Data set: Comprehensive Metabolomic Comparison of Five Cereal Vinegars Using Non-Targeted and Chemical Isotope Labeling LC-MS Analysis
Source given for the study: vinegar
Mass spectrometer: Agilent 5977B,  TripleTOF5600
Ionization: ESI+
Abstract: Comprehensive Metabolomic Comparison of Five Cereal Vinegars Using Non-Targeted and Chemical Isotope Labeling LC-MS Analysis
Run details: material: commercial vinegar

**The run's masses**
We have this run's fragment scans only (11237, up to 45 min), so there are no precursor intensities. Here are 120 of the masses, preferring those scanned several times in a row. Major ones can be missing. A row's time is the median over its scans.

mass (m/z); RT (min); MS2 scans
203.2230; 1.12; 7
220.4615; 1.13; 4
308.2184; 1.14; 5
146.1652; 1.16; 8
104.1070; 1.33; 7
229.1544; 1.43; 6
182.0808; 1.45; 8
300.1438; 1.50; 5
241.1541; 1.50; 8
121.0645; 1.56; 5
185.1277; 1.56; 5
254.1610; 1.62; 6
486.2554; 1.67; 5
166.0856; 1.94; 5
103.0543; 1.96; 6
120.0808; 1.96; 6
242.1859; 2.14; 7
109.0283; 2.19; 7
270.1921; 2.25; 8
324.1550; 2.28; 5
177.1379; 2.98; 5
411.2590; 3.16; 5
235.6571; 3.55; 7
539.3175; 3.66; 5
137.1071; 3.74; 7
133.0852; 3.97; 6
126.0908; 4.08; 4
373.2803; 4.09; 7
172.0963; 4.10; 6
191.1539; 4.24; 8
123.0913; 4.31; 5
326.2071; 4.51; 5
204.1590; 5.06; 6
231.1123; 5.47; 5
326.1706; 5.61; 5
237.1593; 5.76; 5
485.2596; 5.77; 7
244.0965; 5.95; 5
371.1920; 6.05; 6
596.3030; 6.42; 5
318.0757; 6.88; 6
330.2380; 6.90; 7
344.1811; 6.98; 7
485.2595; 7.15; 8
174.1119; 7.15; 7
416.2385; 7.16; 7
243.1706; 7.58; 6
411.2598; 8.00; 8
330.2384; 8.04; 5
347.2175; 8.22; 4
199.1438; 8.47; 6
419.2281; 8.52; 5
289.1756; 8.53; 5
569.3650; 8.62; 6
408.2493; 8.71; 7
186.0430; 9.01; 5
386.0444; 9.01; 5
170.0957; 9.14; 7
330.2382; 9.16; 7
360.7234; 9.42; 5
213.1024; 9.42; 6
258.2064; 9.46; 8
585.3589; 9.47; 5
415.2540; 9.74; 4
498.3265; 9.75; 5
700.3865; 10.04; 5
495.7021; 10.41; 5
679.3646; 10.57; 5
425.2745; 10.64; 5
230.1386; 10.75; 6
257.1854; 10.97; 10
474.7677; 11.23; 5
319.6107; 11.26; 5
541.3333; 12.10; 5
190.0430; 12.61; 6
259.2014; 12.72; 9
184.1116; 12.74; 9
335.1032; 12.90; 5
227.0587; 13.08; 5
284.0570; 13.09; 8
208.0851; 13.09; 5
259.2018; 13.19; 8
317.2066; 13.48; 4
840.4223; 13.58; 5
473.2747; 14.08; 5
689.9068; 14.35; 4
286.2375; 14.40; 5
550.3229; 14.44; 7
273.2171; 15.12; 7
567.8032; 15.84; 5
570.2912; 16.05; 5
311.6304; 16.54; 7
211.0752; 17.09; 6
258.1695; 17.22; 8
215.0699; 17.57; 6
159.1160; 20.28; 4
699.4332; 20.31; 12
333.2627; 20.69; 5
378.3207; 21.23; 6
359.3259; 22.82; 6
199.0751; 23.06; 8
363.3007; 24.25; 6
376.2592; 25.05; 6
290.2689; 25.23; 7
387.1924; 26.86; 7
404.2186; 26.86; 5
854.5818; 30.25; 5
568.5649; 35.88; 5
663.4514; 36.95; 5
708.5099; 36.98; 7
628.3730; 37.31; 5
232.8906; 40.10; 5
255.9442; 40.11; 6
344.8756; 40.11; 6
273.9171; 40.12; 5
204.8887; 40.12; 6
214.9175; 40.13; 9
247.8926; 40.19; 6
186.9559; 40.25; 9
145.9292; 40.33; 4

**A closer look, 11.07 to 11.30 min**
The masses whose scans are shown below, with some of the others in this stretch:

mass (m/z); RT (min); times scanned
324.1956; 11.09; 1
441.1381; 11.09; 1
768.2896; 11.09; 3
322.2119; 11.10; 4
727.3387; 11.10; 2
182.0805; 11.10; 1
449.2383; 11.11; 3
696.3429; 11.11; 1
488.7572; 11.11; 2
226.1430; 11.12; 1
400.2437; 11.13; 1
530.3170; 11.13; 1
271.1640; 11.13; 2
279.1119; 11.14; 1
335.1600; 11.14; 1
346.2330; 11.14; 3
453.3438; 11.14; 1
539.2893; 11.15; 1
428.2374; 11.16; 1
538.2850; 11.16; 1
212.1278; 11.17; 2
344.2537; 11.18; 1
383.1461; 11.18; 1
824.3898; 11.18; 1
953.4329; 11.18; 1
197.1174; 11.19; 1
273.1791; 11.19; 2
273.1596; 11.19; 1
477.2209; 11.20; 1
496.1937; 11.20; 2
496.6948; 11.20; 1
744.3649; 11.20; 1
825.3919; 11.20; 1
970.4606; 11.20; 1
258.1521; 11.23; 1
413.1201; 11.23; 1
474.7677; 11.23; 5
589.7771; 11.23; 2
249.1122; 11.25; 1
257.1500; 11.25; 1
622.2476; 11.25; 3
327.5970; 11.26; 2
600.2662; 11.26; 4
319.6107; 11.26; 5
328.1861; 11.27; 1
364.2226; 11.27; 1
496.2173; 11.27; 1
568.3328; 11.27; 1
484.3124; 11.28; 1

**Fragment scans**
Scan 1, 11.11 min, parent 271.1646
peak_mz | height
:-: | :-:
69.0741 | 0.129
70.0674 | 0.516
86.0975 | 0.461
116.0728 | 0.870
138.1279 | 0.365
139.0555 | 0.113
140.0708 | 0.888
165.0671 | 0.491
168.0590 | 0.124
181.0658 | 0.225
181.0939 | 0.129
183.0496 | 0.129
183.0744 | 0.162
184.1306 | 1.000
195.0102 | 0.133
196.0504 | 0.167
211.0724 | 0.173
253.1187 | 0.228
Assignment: Ion C13H23N2O4+, likely [M+H]+ of C13H22N2O4; structure open. Some main peaks are unassigned, so the spectrum may be mixed.

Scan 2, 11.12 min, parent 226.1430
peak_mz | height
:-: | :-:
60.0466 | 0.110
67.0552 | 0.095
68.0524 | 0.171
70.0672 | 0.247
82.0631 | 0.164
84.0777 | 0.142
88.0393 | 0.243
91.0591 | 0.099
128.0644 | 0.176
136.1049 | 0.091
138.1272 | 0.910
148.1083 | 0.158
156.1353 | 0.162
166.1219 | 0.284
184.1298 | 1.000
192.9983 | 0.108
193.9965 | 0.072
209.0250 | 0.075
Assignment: Precursor loses C2H4O2 to 166.1219. Low-mass fragments fit 88.0393 C3H6NO2+, 67.0552 C5H7+.

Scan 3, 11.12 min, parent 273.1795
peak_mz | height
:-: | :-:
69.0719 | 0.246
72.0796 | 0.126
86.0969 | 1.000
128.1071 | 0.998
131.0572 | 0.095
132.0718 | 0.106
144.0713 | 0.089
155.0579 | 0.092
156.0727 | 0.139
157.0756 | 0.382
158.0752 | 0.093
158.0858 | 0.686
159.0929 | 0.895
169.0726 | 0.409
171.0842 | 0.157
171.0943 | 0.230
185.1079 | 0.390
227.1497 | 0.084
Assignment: Ion C13H25N2O4+, likely [M+H]+ of C13H24N2O4; structure open. Likely class: Carboxylic acids and derivatives.
Assigned peaks: 86.0969: C5H12N+ (C8H13NO4 lost); 128.1071: C7H14NO+ (C6H11NO3 lost); 157.0756: C10H9N2+; 159.0929: C10H11N2+; 169.0726: C8H11NO3+•; 185.1079: C12H13N2+

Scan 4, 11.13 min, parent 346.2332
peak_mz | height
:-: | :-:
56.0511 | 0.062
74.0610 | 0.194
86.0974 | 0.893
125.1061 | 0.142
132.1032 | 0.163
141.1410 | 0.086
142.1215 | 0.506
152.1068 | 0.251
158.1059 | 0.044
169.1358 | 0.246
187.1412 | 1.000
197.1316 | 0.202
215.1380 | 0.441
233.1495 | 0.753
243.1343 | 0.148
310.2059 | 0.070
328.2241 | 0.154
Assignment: Ion formula C16H32N3O5+; adduct and structure open. Likely class: Polypeptides.
Assigned peaks: 74.0610: C3H8NO+; 86.0974: C5H12N+; 132.1032: C6H14NO2+; 152.1068: C9H14NO+ (C7H18N2O4 lost); 197.1316: C15H17+; 215.1380: C10H19N2O3+ (C6H13NO2 lost); 233.1495: C10H21N2O4+ (C6H11NO lost); 243.1343: C11H19N2O4+ (C5H13NO lost); 328.2241: C16H30N3O4+ (H2O lost)

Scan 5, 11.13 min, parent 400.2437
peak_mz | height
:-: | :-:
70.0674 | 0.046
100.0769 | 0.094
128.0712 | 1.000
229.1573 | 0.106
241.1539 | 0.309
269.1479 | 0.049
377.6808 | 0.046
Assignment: Ion C19H34N3O6+, likely [M+H]+ of C19H33N3O6; structure open.
Assigned peaks: 100.0769: C5H10NO+; 128.0712: C6H10NO2+; 241.1539: C12H21N2O3+ (C7H13NO3 lost)

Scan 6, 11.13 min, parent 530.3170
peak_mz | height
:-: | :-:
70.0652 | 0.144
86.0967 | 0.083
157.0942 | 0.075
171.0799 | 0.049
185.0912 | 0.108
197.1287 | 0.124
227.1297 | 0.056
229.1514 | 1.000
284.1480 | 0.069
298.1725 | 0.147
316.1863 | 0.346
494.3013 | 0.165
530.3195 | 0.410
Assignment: Tentative composition C24H44N5O8+.
Assigned peaks: 70.0652: C4H8N+; 86.0967: C5H12N+; 171.0799: C12H11O+; 197.1287: C10H17N2O2+; 298.1725: C9H24N5O6+; 316.1863: C14H26N3O5+; 494.3013: C24H40N5O6+ (2 H2O lost); 530.3195: C24H44N5O8+ (precursor)

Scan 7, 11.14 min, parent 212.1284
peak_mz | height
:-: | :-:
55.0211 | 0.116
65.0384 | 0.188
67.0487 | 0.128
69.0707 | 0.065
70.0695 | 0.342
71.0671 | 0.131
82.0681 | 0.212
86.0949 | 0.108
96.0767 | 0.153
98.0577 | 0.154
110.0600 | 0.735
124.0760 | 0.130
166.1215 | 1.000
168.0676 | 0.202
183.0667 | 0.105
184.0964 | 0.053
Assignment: Ion formula C11H18NO3+; adduct and structure open. A better scan would help confirm this.

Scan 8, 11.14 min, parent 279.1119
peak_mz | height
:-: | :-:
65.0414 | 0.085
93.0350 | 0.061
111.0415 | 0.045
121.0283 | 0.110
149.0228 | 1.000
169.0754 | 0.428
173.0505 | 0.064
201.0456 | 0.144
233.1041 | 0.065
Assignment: Candidate ion formulas, none certain: C9H19N4O4S+, score 0.23.

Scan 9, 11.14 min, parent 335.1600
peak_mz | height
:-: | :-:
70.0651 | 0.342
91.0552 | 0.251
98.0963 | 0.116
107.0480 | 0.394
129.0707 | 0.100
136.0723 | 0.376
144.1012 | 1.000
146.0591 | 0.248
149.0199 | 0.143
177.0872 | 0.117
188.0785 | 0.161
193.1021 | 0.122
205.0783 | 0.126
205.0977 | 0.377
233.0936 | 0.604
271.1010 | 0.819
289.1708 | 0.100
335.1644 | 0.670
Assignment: Low-mass fragments fit 129.0707 C10H9+, 98.0963 C6H12N+, 91.0552 C7H7+, 70.0651 C4H8N+.

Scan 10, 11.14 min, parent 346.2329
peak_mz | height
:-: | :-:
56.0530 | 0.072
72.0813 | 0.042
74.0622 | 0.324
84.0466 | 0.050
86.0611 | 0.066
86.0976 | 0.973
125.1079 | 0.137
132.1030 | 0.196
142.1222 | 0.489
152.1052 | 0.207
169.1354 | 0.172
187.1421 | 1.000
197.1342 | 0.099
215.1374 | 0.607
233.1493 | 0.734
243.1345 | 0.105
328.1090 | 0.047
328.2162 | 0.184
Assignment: Low-mass fragments fit 132.1030 C6H14NO2+, 125.1079 C7H13N2+, 86.0976 C5H12N+, 86.0611 C4H8NO+.

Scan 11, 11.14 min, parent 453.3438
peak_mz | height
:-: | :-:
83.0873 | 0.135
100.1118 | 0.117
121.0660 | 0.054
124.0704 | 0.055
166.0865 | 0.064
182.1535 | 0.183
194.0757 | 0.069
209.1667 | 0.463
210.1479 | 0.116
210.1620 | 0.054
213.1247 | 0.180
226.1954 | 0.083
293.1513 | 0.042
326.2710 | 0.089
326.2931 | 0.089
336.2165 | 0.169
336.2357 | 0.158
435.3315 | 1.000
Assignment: Low-mass fragments fit 121.0660 C8H9O+, 100.1118 C6H14N+.

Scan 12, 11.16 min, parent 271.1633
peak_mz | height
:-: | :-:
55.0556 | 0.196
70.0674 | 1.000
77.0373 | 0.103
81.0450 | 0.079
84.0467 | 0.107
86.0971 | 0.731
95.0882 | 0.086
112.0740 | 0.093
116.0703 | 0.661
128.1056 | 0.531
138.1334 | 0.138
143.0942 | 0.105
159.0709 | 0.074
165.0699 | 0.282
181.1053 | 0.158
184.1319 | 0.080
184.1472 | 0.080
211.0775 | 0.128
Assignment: Tentative composition C13H23N2O4+. A better scan would help confirm this.

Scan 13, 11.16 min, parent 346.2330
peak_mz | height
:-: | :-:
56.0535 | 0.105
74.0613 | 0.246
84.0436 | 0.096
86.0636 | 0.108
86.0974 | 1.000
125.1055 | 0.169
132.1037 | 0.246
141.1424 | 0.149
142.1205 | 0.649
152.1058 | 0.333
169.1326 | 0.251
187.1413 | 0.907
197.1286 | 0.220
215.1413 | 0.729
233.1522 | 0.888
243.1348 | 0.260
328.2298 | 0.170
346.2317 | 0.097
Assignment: Tentative composition C16H32N3O5+. This spectrum alone may not be enough to confirm it.

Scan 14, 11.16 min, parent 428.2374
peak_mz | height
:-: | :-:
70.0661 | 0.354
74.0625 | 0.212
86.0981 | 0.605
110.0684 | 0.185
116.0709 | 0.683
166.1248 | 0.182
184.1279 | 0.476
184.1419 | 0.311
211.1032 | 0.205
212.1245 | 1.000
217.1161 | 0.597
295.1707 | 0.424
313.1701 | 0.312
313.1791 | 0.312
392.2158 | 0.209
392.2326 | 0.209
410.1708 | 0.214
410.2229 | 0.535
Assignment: Low-mass fragments fit 116.0709 C5H10NO2+, 70.0661 C4H8N+.

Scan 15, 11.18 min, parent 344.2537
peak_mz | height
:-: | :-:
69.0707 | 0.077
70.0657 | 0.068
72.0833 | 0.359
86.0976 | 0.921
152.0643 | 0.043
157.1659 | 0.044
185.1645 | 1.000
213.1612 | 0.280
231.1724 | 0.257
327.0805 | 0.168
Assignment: Ion C17H34N3O4+, likely [M+H]+ of C17H33N3O4; structure open. Likely class: Polypeptides.
Assigned peaks: 69.0707: C5H9+; 70.0657: C4H8N+; 86.0976: C5H12N+; 185.1645: C10H21N2O+ (C7H13NO3 lost); 213.1612: C11H21N2O2+ (C6H13NO2 lost); 231.1724: C14H21N3+•
Possible structures for C17H33N3O4 [M+H]+ (probability): 0.06 Val-Ile-Ile, CCC(C)C(NC(=O)C(NC(=O)C(N)C(C)C)C(C)CC)C(=O)O; 0.04 Val-Ile-Leu, CCC(C)C(NC(=O)C(N)C(C)C)C(=O)NC(CC(C)C)C(=O)O; 0.03 Val-Leu-Ile, CCC(C)C(NC(=O)C(CC(C)C)NC(=O)C(N)C(C)C)C(=O)O; 0.87 other

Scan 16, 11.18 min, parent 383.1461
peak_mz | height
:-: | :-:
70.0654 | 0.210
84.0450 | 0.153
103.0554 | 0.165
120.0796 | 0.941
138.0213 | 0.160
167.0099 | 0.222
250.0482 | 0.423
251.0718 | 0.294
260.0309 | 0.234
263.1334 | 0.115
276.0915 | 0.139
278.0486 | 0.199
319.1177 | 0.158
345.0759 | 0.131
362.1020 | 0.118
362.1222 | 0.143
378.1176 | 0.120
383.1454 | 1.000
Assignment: Low-mass fragments fit 103.0554 C8H7+, 84.0450 C4H6NO+, 70.0654 C4H8N+.

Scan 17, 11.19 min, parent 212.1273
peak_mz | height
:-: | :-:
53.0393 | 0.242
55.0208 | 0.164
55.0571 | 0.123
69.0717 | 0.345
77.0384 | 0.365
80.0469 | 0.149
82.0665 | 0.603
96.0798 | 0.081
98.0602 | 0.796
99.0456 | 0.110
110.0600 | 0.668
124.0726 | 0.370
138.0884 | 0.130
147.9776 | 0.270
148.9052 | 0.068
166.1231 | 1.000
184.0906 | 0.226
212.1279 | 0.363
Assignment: Ion formula C11H18NO3+; adduct and structure open.
Assigned peaks: 53.0393: C4H5+ (C7H13NO3 lost); 77.0384: C6H5+ (C5H13NO3 lost); 98.0602: C5H8NO+ (C6H10O2 lost); 110.0600: C6H8NO+ (C5H10O2 lost); 166.1231: C10H16NO+ (CH2O2 lost); 212.1279: C11H18NO3+ (precursor)

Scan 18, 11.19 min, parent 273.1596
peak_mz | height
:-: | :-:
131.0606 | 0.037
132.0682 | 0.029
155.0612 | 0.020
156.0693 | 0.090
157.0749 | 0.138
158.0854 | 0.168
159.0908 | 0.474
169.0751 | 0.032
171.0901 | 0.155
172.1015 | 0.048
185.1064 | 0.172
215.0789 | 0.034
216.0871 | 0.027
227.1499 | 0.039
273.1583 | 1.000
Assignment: Tentative composition C16H21N2O2+. A better scan would help confirm this.

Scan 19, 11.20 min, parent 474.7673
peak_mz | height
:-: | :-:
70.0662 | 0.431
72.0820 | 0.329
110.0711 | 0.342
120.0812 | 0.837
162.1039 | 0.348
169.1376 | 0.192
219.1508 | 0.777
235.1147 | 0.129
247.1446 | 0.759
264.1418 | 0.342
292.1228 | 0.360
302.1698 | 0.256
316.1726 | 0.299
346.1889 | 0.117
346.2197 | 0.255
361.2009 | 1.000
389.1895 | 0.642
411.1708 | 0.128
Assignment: Low-mass fragments fit 120.0812 C8H10N+, 110.0711 C5H8N3+, 72.0820 C4H10N+, 70.0662 C4H8N+.

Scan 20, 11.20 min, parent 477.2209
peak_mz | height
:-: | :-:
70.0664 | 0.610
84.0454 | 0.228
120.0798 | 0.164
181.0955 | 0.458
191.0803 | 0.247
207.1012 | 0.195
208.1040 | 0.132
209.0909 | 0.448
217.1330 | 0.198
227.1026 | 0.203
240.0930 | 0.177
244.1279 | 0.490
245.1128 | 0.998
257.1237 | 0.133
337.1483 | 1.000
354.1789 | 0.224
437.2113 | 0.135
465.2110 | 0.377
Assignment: Low-mass fragments fit 84.0454 C4H6NO+.

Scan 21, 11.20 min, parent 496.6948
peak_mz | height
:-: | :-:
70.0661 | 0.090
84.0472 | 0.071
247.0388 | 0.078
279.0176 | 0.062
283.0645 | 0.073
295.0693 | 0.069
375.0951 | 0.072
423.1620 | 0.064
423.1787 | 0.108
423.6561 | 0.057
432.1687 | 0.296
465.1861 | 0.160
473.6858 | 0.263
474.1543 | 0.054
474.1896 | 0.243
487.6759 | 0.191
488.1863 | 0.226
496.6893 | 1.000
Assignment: Low-mass fragments fit 70.0661 C4H8N+.

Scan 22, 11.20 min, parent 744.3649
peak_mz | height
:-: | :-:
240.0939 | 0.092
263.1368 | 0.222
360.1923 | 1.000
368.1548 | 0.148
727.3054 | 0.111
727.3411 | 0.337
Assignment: Ion C34H50N9O10+, likely [M+H]+ of C34H49N9O10; structure open.
Assigned peaks: 240.0939: C5H14N5O6+; 727.3411: C34H47N8O10+ (NH3 lost)
Possible structures for C34H49N9O10 [M+H]+ (probability): 0.15 NC(=O)CCC(N)C(=O)NC(CCC(N)=O)C(=O)NC(CCC(N)=O)C(=O)N1CCCC1C(=O)N1CCCC1C(=O)NC(Cc1ccccc1)C(=O)O; 0.04 NC(=O)CCC(N)C(=O)NC(CCC(N)=O)C(=O)NC(CCC(N)=O)C(=O)N1CCCC1C(=O)NC(Cc1ccccc1)C(=O)N1CCCC1C(=O)O; 0.81 other

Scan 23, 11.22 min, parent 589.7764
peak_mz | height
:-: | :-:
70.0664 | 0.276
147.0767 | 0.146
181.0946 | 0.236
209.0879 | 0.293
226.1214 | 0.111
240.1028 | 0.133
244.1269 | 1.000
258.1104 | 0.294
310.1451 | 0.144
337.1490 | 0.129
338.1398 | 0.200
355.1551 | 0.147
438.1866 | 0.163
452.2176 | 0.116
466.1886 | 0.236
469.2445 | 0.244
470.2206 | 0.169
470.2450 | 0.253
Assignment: Unknown.

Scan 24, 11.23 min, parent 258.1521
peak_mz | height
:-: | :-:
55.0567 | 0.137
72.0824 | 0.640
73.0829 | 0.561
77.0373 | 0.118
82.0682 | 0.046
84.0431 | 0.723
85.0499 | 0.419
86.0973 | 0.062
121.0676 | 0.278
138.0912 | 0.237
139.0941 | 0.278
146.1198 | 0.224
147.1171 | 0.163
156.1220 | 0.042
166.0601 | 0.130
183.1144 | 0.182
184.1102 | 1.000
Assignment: Low-mass fragments fit 86.0973 C5H12N+.

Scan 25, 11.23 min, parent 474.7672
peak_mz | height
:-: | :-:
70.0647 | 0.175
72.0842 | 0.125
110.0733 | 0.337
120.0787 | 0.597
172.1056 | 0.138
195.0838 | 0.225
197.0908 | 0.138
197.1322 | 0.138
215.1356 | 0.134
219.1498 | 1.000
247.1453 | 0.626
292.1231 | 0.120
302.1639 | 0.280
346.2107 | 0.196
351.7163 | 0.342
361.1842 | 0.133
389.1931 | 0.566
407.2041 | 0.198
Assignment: Low-mass fragments fit 70.0647 C4H8N+.

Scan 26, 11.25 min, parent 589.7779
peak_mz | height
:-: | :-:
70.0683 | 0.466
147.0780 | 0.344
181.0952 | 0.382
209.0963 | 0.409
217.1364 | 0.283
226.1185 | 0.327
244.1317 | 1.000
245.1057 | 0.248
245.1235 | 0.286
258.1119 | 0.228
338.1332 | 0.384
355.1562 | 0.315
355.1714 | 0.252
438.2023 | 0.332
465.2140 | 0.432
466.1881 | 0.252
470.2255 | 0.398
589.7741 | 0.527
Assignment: Not annotated.

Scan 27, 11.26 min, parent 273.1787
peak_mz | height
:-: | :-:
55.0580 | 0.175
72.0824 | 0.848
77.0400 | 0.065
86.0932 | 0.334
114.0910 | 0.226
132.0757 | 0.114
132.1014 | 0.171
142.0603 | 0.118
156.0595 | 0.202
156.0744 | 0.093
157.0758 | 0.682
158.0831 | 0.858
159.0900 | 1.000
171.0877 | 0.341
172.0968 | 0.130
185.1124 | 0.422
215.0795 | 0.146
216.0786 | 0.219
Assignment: Ion C13H25N2O4+, likely [M+H]+ of C13H24N2O4; structure open. A better scan would help confirm this.
Assigned peaks: 114.0910: C6H12NO+ (C7H13NO3 lost); 132.1014: C6H14NO2+ (C7H11NO2 lost); 157.0758: C10H9N2+; 158.0831: C10H10N2+•; 172.0968: C8H14NO3+ (C5H11NO lost)

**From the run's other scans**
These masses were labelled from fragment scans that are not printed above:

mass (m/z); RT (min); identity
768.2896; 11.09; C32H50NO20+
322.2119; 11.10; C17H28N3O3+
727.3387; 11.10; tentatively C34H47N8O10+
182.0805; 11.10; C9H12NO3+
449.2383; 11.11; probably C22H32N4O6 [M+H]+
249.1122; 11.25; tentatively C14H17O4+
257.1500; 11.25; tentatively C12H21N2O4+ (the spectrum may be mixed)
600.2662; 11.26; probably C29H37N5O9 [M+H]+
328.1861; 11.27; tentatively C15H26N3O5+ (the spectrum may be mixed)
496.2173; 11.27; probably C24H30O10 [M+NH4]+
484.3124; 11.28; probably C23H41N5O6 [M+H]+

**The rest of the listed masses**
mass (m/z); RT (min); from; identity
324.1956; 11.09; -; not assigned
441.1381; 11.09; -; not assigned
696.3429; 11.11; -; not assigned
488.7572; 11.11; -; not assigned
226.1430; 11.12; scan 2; not assigned
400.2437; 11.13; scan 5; probably C19H33N3O6 [M+H]+
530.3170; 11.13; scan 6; tentatively C24H44N5O8+
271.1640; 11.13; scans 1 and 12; probably C13H22N2O4 [M+H]+ (the spectrum may be mixed)
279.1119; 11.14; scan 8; not assigned
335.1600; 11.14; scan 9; not assigned
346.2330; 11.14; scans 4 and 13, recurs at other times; C16H32N3O5+ (perhaps background, or a peak's tail)
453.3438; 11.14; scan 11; not assigned
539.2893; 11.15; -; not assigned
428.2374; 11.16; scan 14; not assigned
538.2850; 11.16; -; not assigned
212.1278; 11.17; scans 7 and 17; probably C11H18NO3+
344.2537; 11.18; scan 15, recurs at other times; probably C17H33N3O4 [M+H]+ (perhaps background, or a peak's tail)
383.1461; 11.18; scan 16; not assigned
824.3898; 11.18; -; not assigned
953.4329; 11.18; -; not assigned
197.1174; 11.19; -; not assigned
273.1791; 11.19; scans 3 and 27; probably C13H24N2O4 [M+H]+
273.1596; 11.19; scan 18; tentatively C16H21N2O2+
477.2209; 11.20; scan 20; not assigned
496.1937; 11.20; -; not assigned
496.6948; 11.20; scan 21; not assigned
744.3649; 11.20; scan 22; probably C34H49N9O10 [M+H]+
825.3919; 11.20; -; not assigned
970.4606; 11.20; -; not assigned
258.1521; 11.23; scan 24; not assigned
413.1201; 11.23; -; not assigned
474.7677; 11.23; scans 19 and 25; not assigned
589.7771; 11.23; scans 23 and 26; not assigned
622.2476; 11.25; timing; probably [M+Na]+ of the molecule that gives 600.2662 (C29H37N5O9)
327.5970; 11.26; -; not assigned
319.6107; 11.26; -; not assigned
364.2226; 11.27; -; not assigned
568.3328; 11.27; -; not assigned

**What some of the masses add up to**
- At 11.26 min, 2 masses probably come from one molecule, C29H37N5O9: 600.2662 [M+H]+ and 622.2476 [M+Na]+.